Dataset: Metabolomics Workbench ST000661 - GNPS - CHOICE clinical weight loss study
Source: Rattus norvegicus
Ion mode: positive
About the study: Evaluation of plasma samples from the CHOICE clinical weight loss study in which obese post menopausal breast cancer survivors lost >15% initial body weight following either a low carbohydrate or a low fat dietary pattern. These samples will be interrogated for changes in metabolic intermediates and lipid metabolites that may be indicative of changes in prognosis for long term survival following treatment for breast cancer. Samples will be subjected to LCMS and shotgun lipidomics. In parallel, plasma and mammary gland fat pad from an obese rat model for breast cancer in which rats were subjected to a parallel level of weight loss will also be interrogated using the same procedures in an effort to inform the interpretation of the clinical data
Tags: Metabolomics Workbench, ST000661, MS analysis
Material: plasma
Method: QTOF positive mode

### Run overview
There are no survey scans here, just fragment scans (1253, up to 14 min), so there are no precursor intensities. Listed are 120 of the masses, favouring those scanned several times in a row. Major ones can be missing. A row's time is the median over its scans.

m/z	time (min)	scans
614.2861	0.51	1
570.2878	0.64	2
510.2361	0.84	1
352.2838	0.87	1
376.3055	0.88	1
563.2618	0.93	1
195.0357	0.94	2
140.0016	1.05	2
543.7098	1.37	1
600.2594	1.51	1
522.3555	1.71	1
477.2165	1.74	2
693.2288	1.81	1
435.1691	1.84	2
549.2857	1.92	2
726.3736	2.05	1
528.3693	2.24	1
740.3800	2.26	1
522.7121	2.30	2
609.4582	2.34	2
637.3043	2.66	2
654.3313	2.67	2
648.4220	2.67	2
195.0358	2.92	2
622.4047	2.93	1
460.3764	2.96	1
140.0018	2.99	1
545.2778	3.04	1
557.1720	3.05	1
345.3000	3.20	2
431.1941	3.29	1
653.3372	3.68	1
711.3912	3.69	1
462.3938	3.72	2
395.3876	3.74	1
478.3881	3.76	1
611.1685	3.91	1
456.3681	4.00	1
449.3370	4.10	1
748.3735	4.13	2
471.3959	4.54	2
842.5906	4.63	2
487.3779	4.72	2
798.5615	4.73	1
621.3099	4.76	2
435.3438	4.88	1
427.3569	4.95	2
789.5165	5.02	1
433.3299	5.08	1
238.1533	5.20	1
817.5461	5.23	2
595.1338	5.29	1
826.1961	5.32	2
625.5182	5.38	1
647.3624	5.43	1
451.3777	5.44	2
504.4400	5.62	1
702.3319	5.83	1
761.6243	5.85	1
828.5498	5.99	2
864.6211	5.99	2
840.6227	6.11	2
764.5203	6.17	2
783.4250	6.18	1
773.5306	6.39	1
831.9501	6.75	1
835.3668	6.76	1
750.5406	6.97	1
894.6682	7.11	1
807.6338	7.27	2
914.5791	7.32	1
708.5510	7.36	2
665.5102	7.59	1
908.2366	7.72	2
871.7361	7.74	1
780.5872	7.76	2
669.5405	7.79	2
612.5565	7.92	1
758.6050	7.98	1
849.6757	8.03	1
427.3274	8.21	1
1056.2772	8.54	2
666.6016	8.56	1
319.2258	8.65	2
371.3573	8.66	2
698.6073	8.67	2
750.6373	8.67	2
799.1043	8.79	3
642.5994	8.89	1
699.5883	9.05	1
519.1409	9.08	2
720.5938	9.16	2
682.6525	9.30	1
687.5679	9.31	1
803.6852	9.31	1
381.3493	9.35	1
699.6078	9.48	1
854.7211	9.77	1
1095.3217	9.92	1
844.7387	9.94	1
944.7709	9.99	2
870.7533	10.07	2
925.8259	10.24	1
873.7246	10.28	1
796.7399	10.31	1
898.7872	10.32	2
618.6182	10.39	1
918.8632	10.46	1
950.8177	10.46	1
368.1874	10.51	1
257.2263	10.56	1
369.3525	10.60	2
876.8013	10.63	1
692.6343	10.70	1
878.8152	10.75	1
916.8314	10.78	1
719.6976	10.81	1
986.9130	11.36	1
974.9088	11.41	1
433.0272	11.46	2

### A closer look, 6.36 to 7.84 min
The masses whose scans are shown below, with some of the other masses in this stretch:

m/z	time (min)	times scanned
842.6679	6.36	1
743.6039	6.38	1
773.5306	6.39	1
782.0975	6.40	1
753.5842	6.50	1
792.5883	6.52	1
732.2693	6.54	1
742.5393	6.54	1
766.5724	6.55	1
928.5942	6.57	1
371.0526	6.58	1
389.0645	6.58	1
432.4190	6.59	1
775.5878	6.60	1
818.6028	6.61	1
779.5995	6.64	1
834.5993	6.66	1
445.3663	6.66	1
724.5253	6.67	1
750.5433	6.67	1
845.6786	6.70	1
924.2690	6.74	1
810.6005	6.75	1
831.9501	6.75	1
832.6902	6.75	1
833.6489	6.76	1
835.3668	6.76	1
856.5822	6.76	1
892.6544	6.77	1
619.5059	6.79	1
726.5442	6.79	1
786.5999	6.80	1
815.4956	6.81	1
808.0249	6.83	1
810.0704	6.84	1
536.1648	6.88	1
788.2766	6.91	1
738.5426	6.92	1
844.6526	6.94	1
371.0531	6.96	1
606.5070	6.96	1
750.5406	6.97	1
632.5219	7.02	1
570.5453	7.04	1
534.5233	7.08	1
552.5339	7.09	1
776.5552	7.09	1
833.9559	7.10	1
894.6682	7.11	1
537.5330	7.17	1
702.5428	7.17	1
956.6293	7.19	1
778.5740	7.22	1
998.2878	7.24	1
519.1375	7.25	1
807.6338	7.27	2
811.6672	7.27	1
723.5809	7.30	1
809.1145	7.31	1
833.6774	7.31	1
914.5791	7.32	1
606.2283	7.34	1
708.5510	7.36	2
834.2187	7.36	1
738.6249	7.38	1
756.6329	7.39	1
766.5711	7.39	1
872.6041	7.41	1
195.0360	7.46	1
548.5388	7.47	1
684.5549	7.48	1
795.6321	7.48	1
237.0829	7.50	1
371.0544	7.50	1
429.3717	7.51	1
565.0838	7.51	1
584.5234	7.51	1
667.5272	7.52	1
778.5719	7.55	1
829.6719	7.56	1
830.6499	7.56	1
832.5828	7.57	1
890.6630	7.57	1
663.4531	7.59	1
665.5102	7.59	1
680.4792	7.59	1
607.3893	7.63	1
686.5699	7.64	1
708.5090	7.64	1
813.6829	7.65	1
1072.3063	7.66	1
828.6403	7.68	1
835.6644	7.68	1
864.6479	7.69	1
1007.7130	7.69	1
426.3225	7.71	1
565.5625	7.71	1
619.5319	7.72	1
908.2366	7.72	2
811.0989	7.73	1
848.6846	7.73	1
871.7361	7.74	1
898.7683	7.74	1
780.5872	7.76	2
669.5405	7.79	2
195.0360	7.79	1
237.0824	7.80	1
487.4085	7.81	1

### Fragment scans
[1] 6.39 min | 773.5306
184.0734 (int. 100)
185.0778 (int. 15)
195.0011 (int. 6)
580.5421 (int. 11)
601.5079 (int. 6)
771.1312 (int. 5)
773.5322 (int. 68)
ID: Tentative composition C45H75NO7P+. What was isolated is the M+1 isotope of that ion.

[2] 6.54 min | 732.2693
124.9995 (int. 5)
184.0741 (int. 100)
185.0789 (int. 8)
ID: Candidate ion formulas, none certain: C30H47NNaO18+, score 0.64. The first would be C30H47NO18 as [M+Na]+. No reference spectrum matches.

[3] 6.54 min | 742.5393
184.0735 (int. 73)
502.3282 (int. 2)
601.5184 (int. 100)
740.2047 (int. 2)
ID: Tentative composition C41H77NO8P+. Class: Glycerophospholipids.
Peak formulas, by exact mass:
- m/z 184.0735 C5H15NO4P+
- m/z 601.5184 C39H69O4+ loss of C2H8NO4P

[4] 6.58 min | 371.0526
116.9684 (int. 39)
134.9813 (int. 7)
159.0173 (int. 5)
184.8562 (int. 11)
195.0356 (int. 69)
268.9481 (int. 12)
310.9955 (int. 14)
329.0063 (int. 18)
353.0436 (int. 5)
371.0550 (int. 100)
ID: Reads as metal adduct ion.

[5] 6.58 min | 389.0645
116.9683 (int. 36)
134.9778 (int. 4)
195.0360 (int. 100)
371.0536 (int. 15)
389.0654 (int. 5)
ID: The ion at 195.0360 would be the monomer if this is a proton-bound dimer. Neutral losses: H2O to 371.0536. Formula: undetermined. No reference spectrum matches.

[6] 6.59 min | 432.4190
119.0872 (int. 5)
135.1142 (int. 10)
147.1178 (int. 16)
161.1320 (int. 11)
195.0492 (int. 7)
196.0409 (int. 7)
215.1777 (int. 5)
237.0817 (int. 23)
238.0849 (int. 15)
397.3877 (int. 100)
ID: Fragments with one fitting formula: 161.1320 C12H17+, 147.1178 C11H15+. Formula: undetermined. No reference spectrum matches.

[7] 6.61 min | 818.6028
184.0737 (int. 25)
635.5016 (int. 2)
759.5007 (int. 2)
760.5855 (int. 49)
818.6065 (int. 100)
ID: Tentative composition C48H85NO7P+. A better scan would help confirm this.

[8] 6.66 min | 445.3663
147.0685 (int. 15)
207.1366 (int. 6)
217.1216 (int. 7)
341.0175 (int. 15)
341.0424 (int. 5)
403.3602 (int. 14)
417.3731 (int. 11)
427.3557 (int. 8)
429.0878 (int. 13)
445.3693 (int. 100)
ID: Tentative composition C29H49O3+. A better scan would help confirm this.

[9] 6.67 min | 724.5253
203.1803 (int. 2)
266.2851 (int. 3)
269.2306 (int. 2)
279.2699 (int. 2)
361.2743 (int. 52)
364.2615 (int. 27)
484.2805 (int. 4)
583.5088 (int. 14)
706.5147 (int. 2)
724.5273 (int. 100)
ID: A weak lead: PE O-36:5, C41H74NO7P, [M+H]+.
Peak formulas, by exact mass:
- m/z 203.1803 C15H23+
- m/z 266.2851 C18H36N+
- m/z 361.2743 C23H37O3+
- m/z 364.2615 C18H39NO4P+
- m/z 484.2805 C25H43NO6P+
- m/z 583.5088 C39H67O3+ loss of C2H8NO4P
- m/z 706.5147 C41H73NO6P+ loss of H2O
- m/z 724.5273 precursor

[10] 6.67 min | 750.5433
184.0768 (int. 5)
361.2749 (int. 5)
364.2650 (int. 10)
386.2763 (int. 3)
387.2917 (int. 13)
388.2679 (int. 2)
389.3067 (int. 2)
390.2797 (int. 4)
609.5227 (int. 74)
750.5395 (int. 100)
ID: Neutral losses: C2H8NO4P to 609.5227. Candidate ion formulas, none certain: C43H77NO7P+, score 0.73. The first would be C43H76NO7P as [M+H]+. Under C43H77NO7P+: fragments: 390.2797 C27H36NO+, 387.2917 C25H39O3+, 364.2650 C25H34NO+, 361.2749 C23H37O3+, 184.0768 C12H10NO+. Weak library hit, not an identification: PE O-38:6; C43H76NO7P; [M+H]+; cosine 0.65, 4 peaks. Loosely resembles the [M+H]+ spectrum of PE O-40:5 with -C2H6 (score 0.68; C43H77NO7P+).

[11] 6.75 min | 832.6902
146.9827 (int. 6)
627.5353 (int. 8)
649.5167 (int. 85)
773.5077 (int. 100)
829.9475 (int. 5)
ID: Tentative composition C46H95N3O7P+. This ion alone may not settle the call.

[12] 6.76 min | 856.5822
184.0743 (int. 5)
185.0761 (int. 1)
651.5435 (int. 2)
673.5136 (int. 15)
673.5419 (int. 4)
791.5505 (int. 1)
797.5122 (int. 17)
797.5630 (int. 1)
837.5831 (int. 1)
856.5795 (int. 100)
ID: Likely the lipid PC 40:6 (C48H84NO8P, [M+Na]+). A better scan would help confirm this.
Peak formulas, by exact mass:
- m/z 797.5122 C45H75NaO8P+ loss of C3H9N
- m/z 856.5795 precursor

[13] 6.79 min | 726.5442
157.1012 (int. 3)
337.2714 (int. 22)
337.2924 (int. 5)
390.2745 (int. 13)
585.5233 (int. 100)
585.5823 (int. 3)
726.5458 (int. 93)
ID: Ion formula C41H77NO7P+; adduct and structure open.
Peak formulas, by exact mass:
- m/z 585.5233 C39H69O3+ loss of C2H8NO4P
- m/z 726.5458 precursor

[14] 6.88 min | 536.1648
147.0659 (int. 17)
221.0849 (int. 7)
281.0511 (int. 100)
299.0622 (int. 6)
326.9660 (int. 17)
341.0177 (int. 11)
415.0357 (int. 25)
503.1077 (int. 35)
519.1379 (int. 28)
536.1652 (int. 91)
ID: Reads as siloxane background ion.

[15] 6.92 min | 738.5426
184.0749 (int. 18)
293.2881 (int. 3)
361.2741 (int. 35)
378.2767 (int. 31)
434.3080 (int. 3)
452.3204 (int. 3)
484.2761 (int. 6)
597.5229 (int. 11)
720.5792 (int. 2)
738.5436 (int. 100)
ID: Tentative composition C42H77NO7P+. This spectrum alone may not be enough to confirm it.
Peak formulas, by exact mass:
- m/z 361.2741 C23H37O3+
- m/z 378.2767 C19H41NO4P+
- m/z 597.5229 C40H69O3+ loss of C2H8NO4P
- m/z 738.5436 precursor

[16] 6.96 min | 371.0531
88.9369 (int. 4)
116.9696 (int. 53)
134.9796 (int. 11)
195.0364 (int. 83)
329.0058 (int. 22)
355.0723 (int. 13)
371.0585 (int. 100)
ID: Reads as metal adduct ion.

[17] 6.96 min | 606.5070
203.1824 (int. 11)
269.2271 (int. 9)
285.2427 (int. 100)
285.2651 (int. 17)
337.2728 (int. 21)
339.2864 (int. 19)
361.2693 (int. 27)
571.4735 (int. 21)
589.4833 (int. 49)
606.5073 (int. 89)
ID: Tentative composition C37H68NO5+.
Peak formulas, by exact mass:
- m/z 269.2271 C20H29+
- m/z 285.2427 C17H33O3+
- m/z 337.2728 C21H37O3+
- m/z 571.4735 C37H63O4+ loss of H2O + NH3
- m/z 589.4833 C37H65O5+ loss of NH3
- m/z 606.5073 precursor

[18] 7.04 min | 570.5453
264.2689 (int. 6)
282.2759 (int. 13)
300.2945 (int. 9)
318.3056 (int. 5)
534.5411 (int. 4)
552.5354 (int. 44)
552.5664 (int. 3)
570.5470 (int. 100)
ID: A weak lead: Cer 35:0;O3, C35H71NO4, [M+H]+.
Peak formulas, by exact mass:
- m/z 264.2689 C18H34N+
- m/z 552.5354 C35H70NO3+ loss of H2O
- m/z 570.5470 precursor

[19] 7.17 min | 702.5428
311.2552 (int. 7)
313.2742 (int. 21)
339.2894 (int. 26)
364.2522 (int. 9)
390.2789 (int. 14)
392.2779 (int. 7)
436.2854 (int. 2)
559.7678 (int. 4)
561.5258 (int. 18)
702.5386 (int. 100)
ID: C39H76NO7P, [M+H]+: PE O-34:2 or an isomer (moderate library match).
Peak formulas, by exact mass:
- m/z 313.2742 C19H37O3+
- m/z 339.2894 C21H39O3+
- m/z 390.2789 C20H41NO4P+
- m/z 561.5258 C37H69O3+ loss of C2H8NO4P
- m/z 702.5386 precursor

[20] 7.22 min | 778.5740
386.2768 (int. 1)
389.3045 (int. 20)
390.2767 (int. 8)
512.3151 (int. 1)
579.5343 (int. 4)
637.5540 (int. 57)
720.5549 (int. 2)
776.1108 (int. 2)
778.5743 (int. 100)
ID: Ion formula C45H81NO7P+; adduct and structure open.

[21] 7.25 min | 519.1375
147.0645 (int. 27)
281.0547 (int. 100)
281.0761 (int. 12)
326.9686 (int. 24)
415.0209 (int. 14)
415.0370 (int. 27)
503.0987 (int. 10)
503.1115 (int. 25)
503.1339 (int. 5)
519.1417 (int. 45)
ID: Reads as siloxane background ion.

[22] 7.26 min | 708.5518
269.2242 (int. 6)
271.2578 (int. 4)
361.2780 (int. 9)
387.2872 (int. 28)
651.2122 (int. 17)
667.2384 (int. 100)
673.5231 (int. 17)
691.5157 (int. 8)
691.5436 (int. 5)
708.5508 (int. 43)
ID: Tentative composition C45H74NO5+.

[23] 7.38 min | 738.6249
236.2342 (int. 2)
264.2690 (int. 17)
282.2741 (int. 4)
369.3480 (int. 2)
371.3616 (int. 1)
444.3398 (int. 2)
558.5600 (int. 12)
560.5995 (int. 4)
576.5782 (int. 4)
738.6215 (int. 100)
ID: Likely the lipid HexCer 38:1;O2 (C44H85NO8, [M+H-H2O]+). A better scan would help confirm this.
Peak formulas, by exact mass:
- m/z 264.2690 C18H34N+
- m/z 558.5600 C38H72NO+ loss of C6H12O6
- m/z 738.6215 precursor

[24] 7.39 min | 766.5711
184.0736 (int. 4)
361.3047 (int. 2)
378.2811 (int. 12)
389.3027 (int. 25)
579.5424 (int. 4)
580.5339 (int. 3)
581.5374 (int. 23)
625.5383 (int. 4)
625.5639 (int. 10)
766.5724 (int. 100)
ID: Ion formula C44H81NO7P+; adduct and structure open.

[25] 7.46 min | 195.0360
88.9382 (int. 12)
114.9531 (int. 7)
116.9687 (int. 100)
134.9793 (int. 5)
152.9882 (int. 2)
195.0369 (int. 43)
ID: Reads as inorganic or metal-containing ion.

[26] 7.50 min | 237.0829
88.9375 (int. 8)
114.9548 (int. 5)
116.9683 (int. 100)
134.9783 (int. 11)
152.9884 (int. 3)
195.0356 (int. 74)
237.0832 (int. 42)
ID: Reads as inorganic or metal-containing ion.

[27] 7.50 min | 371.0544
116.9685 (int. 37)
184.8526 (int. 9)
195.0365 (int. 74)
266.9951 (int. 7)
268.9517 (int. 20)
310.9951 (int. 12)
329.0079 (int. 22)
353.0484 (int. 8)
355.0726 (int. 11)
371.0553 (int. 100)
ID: Reads as metal adduct ion.

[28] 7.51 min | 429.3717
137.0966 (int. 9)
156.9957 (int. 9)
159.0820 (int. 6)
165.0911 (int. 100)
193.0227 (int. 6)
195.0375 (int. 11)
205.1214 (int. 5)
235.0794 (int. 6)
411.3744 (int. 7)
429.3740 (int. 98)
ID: Ion C29H49O2+, likely [M+H]+ of C29H48O2; structure open. A better scan would help confirm this.
Candidates for C29H48O2 [M+H]+, with the chance of each:
- Cc1c(C)c2c(c(C)c1O)CCC(C)(C=CCC(C)CCCC(C)CCCC(C)C)O2 (0.23)
- C=C(C)C(CCC(C)CCCC(C)C)CCC1(C)CCc2c(C)c(O)c(C)c(C)c2O1 (0.03)
- something else (0.74)
Peak formulas, by exact mass:
- m/z 137.0966 C9H13O+
- m/z 165.0911 C10H13O2+
- m/z 429.3740 precursor

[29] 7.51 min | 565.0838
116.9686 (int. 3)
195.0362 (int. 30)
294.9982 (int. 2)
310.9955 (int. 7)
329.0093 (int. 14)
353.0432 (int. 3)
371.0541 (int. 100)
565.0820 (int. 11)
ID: Candidate ion formulas, none certain: C16H27N2O16P2+, score 0.20. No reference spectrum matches.

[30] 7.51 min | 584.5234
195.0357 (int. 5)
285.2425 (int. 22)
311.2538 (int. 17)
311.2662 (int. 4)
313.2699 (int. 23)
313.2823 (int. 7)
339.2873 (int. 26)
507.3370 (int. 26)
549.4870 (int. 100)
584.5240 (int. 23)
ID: Level 3: DG 14:0_18:1 | C35H66O5 | [M+NH4]+. Double-bond positions are not determined.
Peak formulas, by exact mass:
- m/z 285.2425 C17H33O3+
- m/z 549.4870 C35H65O4+ loss of H2O + NH3
- m/z 584.5240 precursor

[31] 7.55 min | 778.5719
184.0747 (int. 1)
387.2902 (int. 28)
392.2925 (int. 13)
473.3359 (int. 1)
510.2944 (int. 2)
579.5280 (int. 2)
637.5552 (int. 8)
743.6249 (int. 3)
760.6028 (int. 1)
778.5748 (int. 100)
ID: A weak lead: PE O-40:6, C45H80NO7P, [M+H]+.
Peak formulas, by exact mass:
- m/z 387.2902 C25H39O3+
- m/z 392.2925 C20H43NO4P+
- m/z 778.5748 precursor

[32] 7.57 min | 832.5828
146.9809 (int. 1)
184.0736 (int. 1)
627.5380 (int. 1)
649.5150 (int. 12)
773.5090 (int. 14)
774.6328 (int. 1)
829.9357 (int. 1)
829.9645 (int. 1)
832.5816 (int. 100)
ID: Ion C46H84NNaO8P+, likely [M+Na]+ of C46H84NO8P; structure open.
Peak formulas, by exact mass:
- m/z 773.5090 C43H75NaO8P+ loss of C3H9N
- m/z 832.5816 precursor

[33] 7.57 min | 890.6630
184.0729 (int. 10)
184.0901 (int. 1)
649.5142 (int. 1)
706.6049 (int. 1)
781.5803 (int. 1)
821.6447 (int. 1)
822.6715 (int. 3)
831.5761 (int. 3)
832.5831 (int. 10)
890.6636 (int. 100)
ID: Lipid: PC 44:6 (C52H92NO8P, [M+H]+).
Peak formulas, by exact mass:
- m/z 184.0729 C5H15NO4P+
- m/z 649.5142 C36H74O7P+
- m/z 821.6447 C49H90O7P+ loss of C3H3NO
- m/z 832.5831 C48H83NO8P+ loss of C4H10
- m/z 890.6636 precursor

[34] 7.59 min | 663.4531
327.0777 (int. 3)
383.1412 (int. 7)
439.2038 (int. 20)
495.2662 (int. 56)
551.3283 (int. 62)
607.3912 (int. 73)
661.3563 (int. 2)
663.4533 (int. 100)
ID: Tris(2,4-di-tert-butylphenyl)phosphate, C42H63O4P, [M+H]+, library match (level 2). SMILES c1c(C(C)(C)C)ccc(OP(=O)(Oc2ccc(C(C)(C)C)cc2C(C)(C)C)Oc2ccc(C(C)(C)C)cc2C(C)(C)C)c1C(C)(C)C.
Peak formulas, by exact mass:
- m/z 383.1412 C22H24O4P+
- m/z 439.2038 C26H32O4P+
- m/z 495.2662 C30H40O4P+ loss of C12H24
- m/z 551.3283 C34H48O4P+ loss of C8H16
- m/z 607.3912 C38H56O4P+ loss of C4H8
- m/z 663.4533 precursor

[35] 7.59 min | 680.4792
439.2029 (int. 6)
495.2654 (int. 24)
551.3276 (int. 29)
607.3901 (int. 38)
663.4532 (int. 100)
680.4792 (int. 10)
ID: Appears at about the same time as scan 34, and together they fit one molecule, C42H63O4P, as [M+H]+ there and [M+NH4]+ here. [M+NH4]+ of C42H63O4P, probably Tris(2,4-di-tert-butylphenyl)phosphate, CC(C)(C)c1ccc(OP(=O)(Oc2ccc(C(C)(C)C)cc2C(C)(C)C)Oc2ccc(C(C)(C)C)cc2C(C)(C)C)c(C(C)(C)C)c1.
Candidates for C42H63O4P [M+NH4]+, with the chance of each:
- Tris(2,4-di-tert-butylphenyl)phosphate, CC(C)(C)c1ccc(OP(=O)(Oc2ccc(C(C)(C)C)cc2C(C)(C)C)Oc2ccc(C(C)(C)C)cc2C(C)(C)C)c(C(C)(C)C)c1 (0.73)
- tris(3,5-ditert-butylphenyl) phosphate, CC(C)(C)c1cc(OP(=O)(Oc2cc(C(C)(C)C)cc(C(C)(C)C)c2)Oc2cc(C(C)(C)C)cc(C(C)(C)C)c2)cc(C(C)(C)C)c1 (0.04)
- something else (0.23)
Peak formulas, by exact mass:
- m/z 439.2029 C26H32O4P+
- m/z 495.2654 C30H40O4P+ loss of C12H27N
- m/z 551.3276 C34H48O4P+ loss of C8H19N
- m/z 607.3901 C38H56O4P+ loss of C4H11N
- m/z 663.4532 C42H64O4P+ loss of NH3
- m/z 680.4792 precursor

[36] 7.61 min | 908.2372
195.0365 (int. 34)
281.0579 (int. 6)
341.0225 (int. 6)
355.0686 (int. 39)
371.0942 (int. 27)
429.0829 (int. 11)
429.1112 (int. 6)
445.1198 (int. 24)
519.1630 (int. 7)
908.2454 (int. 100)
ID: Reads as siloxane background ion.

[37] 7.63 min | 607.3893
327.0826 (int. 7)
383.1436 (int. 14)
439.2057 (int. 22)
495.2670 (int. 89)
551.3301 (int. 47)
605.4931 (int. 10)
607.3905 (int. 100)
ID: Ion C38H56O4P+, likely [M+H]+ of C38H55O4P; structure open.
Candidates for C38H55O4P [M+H]+, with the chance of each:
- CC(C)(C)c1ccc(OP(=O)(Oc2ccc(C(C)(C)C)cc2C(C)(C)C)Oc2ccc(C(C)(C)C)cc2C(C)(C)C)cc1 (in silico) (0.16)
- (2-tert-butylphenyl) bis(2,4-ditert-butylphenyl) phosphate, CC(C)(C)c1ccc(OP(=O)(Oc2ccccc2C(C)(C)C)Oc2ccc(C(C)(C)C)cc2C(C)(C)C)c(C(C)(C)C)c1 (0.04)
- something else (0.80)
Peak formulas, by exact mass:
- m/z 439.2057 C26H32O4P+ loss of C12H24
- m/z 495.2670 C30H40O4P+ loss of C8H16
- m/z 551.3301 C34H48O4P+ loss of C4H8
- m/z 607.3905 precursor

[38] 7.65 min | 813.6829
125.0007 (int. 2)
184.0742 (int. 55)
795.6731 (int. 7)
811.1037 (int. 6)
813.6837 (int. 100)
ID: sphingomyelin; SM 42:2;O2; C47H93N2O6P; [M+H]+.
Peak formulas, by exact mass:
- m/z 125.0007 C2H6O4P+
- m/z 184.0742 C5H15NO4P+
- m/z 795.6731 C47H92N2O5P+ loss of H2O
- m/z 813.6837 precursor

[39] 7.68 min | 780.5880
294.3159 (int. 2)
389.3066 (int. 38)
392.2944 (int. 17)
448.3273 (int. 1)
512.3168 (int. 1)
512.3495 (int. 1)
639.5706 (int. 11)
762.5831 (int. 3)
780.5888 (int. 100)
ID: A weak lead: PE O-40:5, C45H82NO7P, [M+H]+.
Peak formulas, by exact mass:
- m/z 294.3159 C20H40N+
- m/z 389.3066 C25H41O3+
- m/z 639.5706 C43H75O3+ loss of C2H8NO4P
- m/z 762.5831 C45H81NO6P+ loss of H2O
- m/z 780.5888 precursor

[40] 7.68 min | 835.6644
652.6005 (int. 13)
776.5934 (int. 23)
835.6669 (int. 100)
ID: Elutes with scan 38, and together they fit one molecule, C47H93N2O6P, as [M+H]+ there and [M+Na]+ here. [M+Na]+ of SM 42:2;O2, C47H93N2O6P.
Peak formulas, by exact mass:
- m/z 776.5934 C44H84NNaO6P+ loss of C3H9N
- m/z 835.6669 precursor

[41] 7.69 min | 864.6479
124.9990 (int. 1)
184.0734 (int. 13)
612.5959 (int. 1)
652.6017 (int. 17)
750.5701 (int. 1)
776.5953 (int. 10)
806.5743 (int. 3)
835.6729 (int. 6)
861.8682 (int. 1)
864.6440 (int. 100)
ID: Lipid: PC 42:5 (C50H90NO8P, [M+H]+).
Peak formulas, by exact mass:
- m/z 184.0734 C5H15NO4P+
- m/z 612.5959 C38H78NO4+
- m/z 652.6017 C44H78NO2+
- m/z 776.5953 C46H83NO6P+ loss of C4H8O2
- m/z 806.5743 C46H81NO8P+ loss of C4H10
- m/z 864.6440 precursor

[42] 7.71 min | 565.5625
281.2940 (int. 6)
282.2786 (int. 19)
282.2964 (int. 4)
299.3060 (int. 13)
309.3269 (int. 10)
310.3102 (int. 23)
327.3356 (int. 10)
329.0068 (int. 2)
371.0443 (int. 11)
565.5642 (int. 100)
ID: [M+H]+ of C36H72N2O2; probably N-[2-(hexadecanoylamino)ethyl]octadecanamide, CCCCCCCCCCCCCCCCCC(=O)NCCNC(=O)CCCCCCCCCCCCCCC or a near isomer.
Peak formulas, by exact mass:
- m/z 281.2940 C18H37N2+
- m/z 282.2786 C18H36NO+
- m/z 299.3060 C18H39N2O+
- m/z 309.3269 C20H41N2+
- m/z 310.3102 C20H40NO+
- m/z 565.5642 precursor

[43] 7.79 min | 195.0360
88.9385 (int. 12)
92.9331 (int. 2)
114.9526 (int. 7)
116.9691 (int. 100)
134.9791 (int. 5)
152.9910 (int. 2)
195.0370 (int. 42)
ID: Reads as inorganic or metal-containing ion.

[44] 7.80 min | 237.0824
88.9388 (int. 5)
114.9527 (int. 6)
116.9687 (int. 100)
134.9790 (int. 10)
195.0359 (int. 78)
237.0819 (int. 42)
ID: Reads as inorganic or metal-containing ion.

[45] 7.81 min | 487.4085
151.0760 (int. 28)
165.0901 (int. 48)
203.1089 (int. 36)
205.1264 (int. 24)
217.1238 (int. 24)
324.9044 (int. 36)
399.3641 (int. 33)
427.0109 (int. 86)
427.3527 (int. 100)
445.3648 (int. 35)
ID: Fragments with one fitting formula: 151.0760 C9H11O2+. Formula: undetermined. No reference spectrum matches.

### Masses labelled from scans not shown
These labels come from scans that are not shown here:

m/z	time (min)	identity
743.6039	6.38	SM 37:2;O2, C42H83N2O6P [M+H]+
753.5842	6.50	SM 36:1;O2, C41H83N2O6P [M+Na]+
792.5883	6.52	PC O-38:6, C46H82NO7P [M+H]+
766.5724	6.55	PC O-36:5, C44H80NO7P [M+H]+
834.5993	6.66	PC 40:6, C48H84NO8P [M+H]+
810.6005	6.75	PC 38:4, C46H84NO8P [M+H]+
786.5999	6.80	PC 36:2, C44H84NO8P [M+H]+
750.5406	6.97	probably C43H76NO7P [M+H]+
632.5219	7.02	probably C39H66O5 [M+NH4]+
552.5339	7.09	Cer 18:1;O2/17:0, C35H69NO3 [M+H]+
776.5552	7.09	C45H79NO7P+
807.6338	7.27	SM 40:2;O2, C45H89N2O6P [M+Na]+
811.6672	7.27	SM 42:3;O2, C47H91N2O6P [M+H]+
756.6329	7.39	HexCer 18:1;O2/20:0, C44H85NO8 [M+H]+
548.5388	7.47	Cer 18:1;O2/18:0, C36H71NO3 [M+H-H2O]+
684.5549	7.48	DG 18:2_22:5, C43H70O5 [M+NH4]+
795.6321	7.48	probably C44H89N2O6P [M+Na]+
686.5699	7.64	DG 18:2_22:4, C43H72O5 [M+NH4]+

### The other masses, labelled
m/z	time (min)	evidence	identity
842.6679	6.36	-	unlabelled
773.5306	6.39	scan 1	perhaps an isotope peak of C45H75NO7P+
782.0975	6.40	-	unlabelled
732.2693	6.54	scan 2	unlabelled
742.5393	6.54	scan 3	tentatively C41H77NO8P+
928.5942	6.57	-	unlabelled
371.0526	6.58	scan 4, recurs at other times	probably a metal adduct ion (perhaps background, or a peak's tail)
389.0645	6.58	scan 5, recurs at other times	unlabelled (perhaps background, or a peak's tail)
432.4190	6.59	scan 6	unlabelled
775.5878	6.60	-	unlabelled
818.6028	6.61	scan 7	tentatively C48H85NO7P+
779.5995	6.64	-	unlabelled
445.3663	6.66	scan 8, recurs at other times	tentatively C29H49O3+ (perhaps background, or a peak's tail)
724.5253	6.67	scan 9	tentatively PE O-36:5, C41H74NO7P [M+H]+
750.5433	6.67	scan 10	unlabelled
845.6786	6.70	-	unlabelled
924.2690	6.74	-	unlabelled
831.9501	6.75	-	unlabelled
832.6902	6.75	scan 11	tentatively C46H95N3O7P+
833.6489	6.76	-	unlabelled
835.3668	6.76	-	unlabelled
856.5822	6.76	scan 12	likely PC 40:6, C48H84NO8P [M+Na]+
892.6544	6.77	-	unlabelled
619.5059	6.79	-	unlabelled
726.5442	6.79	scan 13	C41H77NO7P+
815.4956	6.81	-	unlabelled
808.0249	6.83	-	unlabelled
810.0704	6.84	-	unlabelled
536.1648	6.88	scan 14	probably a siloxane background ion
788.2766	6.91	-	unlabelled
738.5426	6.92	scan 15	tentatively C42H77NO7P+
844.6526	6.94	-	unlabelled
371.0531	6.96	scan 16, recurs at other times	probably a metal adduct ion (perhaps background, or a peak's tail)
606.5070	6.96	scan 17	tentatively C37H68NO5+
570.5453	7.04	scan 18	tentatively Cer 35:0;O3, C35H71NO4 [M+H]+
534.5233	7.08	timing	probably [M+H-H2O]+ of the molecule that gives 552.5339 (Cer 18:1;O2/17:0)
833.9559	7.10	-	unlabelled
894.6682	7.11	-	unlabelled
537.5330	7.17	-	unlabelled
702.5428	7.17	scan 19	tentatively PE O-34:2 or an isomer, C39H76NO7P [M+H]+
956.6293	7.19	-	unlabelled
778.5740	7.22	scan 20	probably C45H81NO7P+
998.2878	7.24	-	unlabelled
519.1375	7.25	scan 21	probably a siloxane background ion
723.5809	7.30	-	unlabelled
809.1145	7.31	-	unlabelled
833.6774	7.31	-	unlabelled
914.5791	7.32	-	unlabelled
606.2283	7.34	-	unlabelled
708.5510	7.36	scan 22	tentatively C45H74NO5+
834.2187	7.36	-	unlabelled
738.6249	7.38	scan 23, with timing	probably [M+H-H2O]+ of the molecule that gives 756.6329 (HexCer 18:1;O2/20:0)
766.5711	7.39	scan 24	probably C44H81NO7P+
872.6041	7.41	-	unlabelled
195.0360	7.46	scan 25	probably an inorganic or metal-containing ion
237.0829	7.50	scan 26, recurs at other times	probably an inorganic or metal-containing ion (perhaps background, or a peak's tail)
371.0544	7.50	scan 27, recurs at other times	probably a metal adduct ion (perhaps background, or a peak's tail)
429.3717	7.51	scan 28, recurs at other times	probably C29H48O2 [M+H]+ (perhaps background, or a peak's tail)
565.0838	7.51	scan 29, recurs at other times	unlabelled (perhaps background, or a peak's tail)
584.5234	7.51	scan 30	DG 14:0_18:1, C35H66O5 [M+NH4]+
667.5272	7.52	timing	probably [M+H]+ of the molecule that gives 684.5549 (DG 18:2_22:5)
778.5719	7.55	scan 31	tentatively PE O-40:6, C45H80NO7P [M+H]+
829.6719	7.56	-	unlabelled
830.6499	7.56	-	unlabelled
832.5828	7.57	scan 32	probably C46H84NO8P [M+Na]+
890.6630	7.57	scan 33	PC 44:6, C52H92NO8P [M+H]+
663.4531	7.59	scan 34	putatively Tris(2,4-di-tert-butylphenyl)phosphate, C42H63O4P [M+H]+, usually a lab contaminant
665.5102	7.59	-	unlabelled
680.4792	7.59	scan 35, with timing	probably [M+NH4]+ of the molecule that gives 663.4531 (putatively Tris(2,4-di-tert-butylphenyl)phosphate), usually a lab contaminant
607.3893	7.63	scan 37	probably C38H55O4P [M+H]+
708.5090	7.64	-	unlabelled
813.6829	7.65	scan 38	SM 42:2;O2, C47H93N2O6P [M+H]+
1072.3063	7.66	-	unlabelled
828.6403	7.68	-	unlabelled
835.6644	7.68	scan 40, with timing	probably [M+Na]+ of the molecule that gives 813.6829 (SM 42:2;O2)
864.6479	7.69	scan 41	PC 42:5, C50H90NO8P [M+H]+
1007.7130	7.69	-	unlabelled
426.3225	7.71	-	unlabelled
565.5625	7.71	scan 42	likely N-[2-(hexadecanoylamino)ethyl]octadecanamide or an isomer, C36H72N2O2 [M+H]+, usually a lab contaminant
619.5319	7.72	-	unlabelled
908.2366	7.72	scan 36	probably a siloxane background ion
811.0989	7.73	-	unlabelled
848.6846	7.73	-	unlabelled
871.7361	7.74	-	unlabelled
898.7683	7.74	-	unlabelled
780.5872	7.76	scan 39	tentatively PE O-40:5, C45H82NO7P [M+H]+
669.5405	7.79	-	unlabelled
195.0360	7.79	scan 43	probably an inorganic or metal-containing ion
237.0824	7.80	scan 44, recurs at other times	probably an inorganic or metal-containing ion (perhaps background, or a peak's tail)
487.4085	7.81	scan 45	unlabelled

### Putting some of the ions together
- At 7.09 min, 2 masses probably come from one molecule, Cer 18:1;O2/17:0 (C35H69NO3): 552.5339 [M+H]+ and 534.5233 [M+H-H2O]+.
- At 7.39 min, 2 masses probably come from one molecule, HexCer 18:1;O2/20:0 (C44H85NO8): 756.6329 [M+H]+ and 738.6249 [M+H-H2O]+.
- At 7.48 min, 2 masses probably come from one molecule, DG 18:2_22:5 (C43H70O5): 684.5549 [M+NH4]+ and 667.5272 [M+H]+.
- At 7.59 min, 2 masses probably come from one molecule, putatively Tris(2,4-di-tert-butylphenyl)phosphate (C42H63O4P), usually a lab contaminant: 663.4531 [M+H]+ and 680.4792 [M+NH4]+.
- At 7.65 min, 2 masses probably come from one molecule, SM 42:2;O2 (C47H93N2O6P): 813.6829 [M+H]+ and 835.6644 [M+Na]+.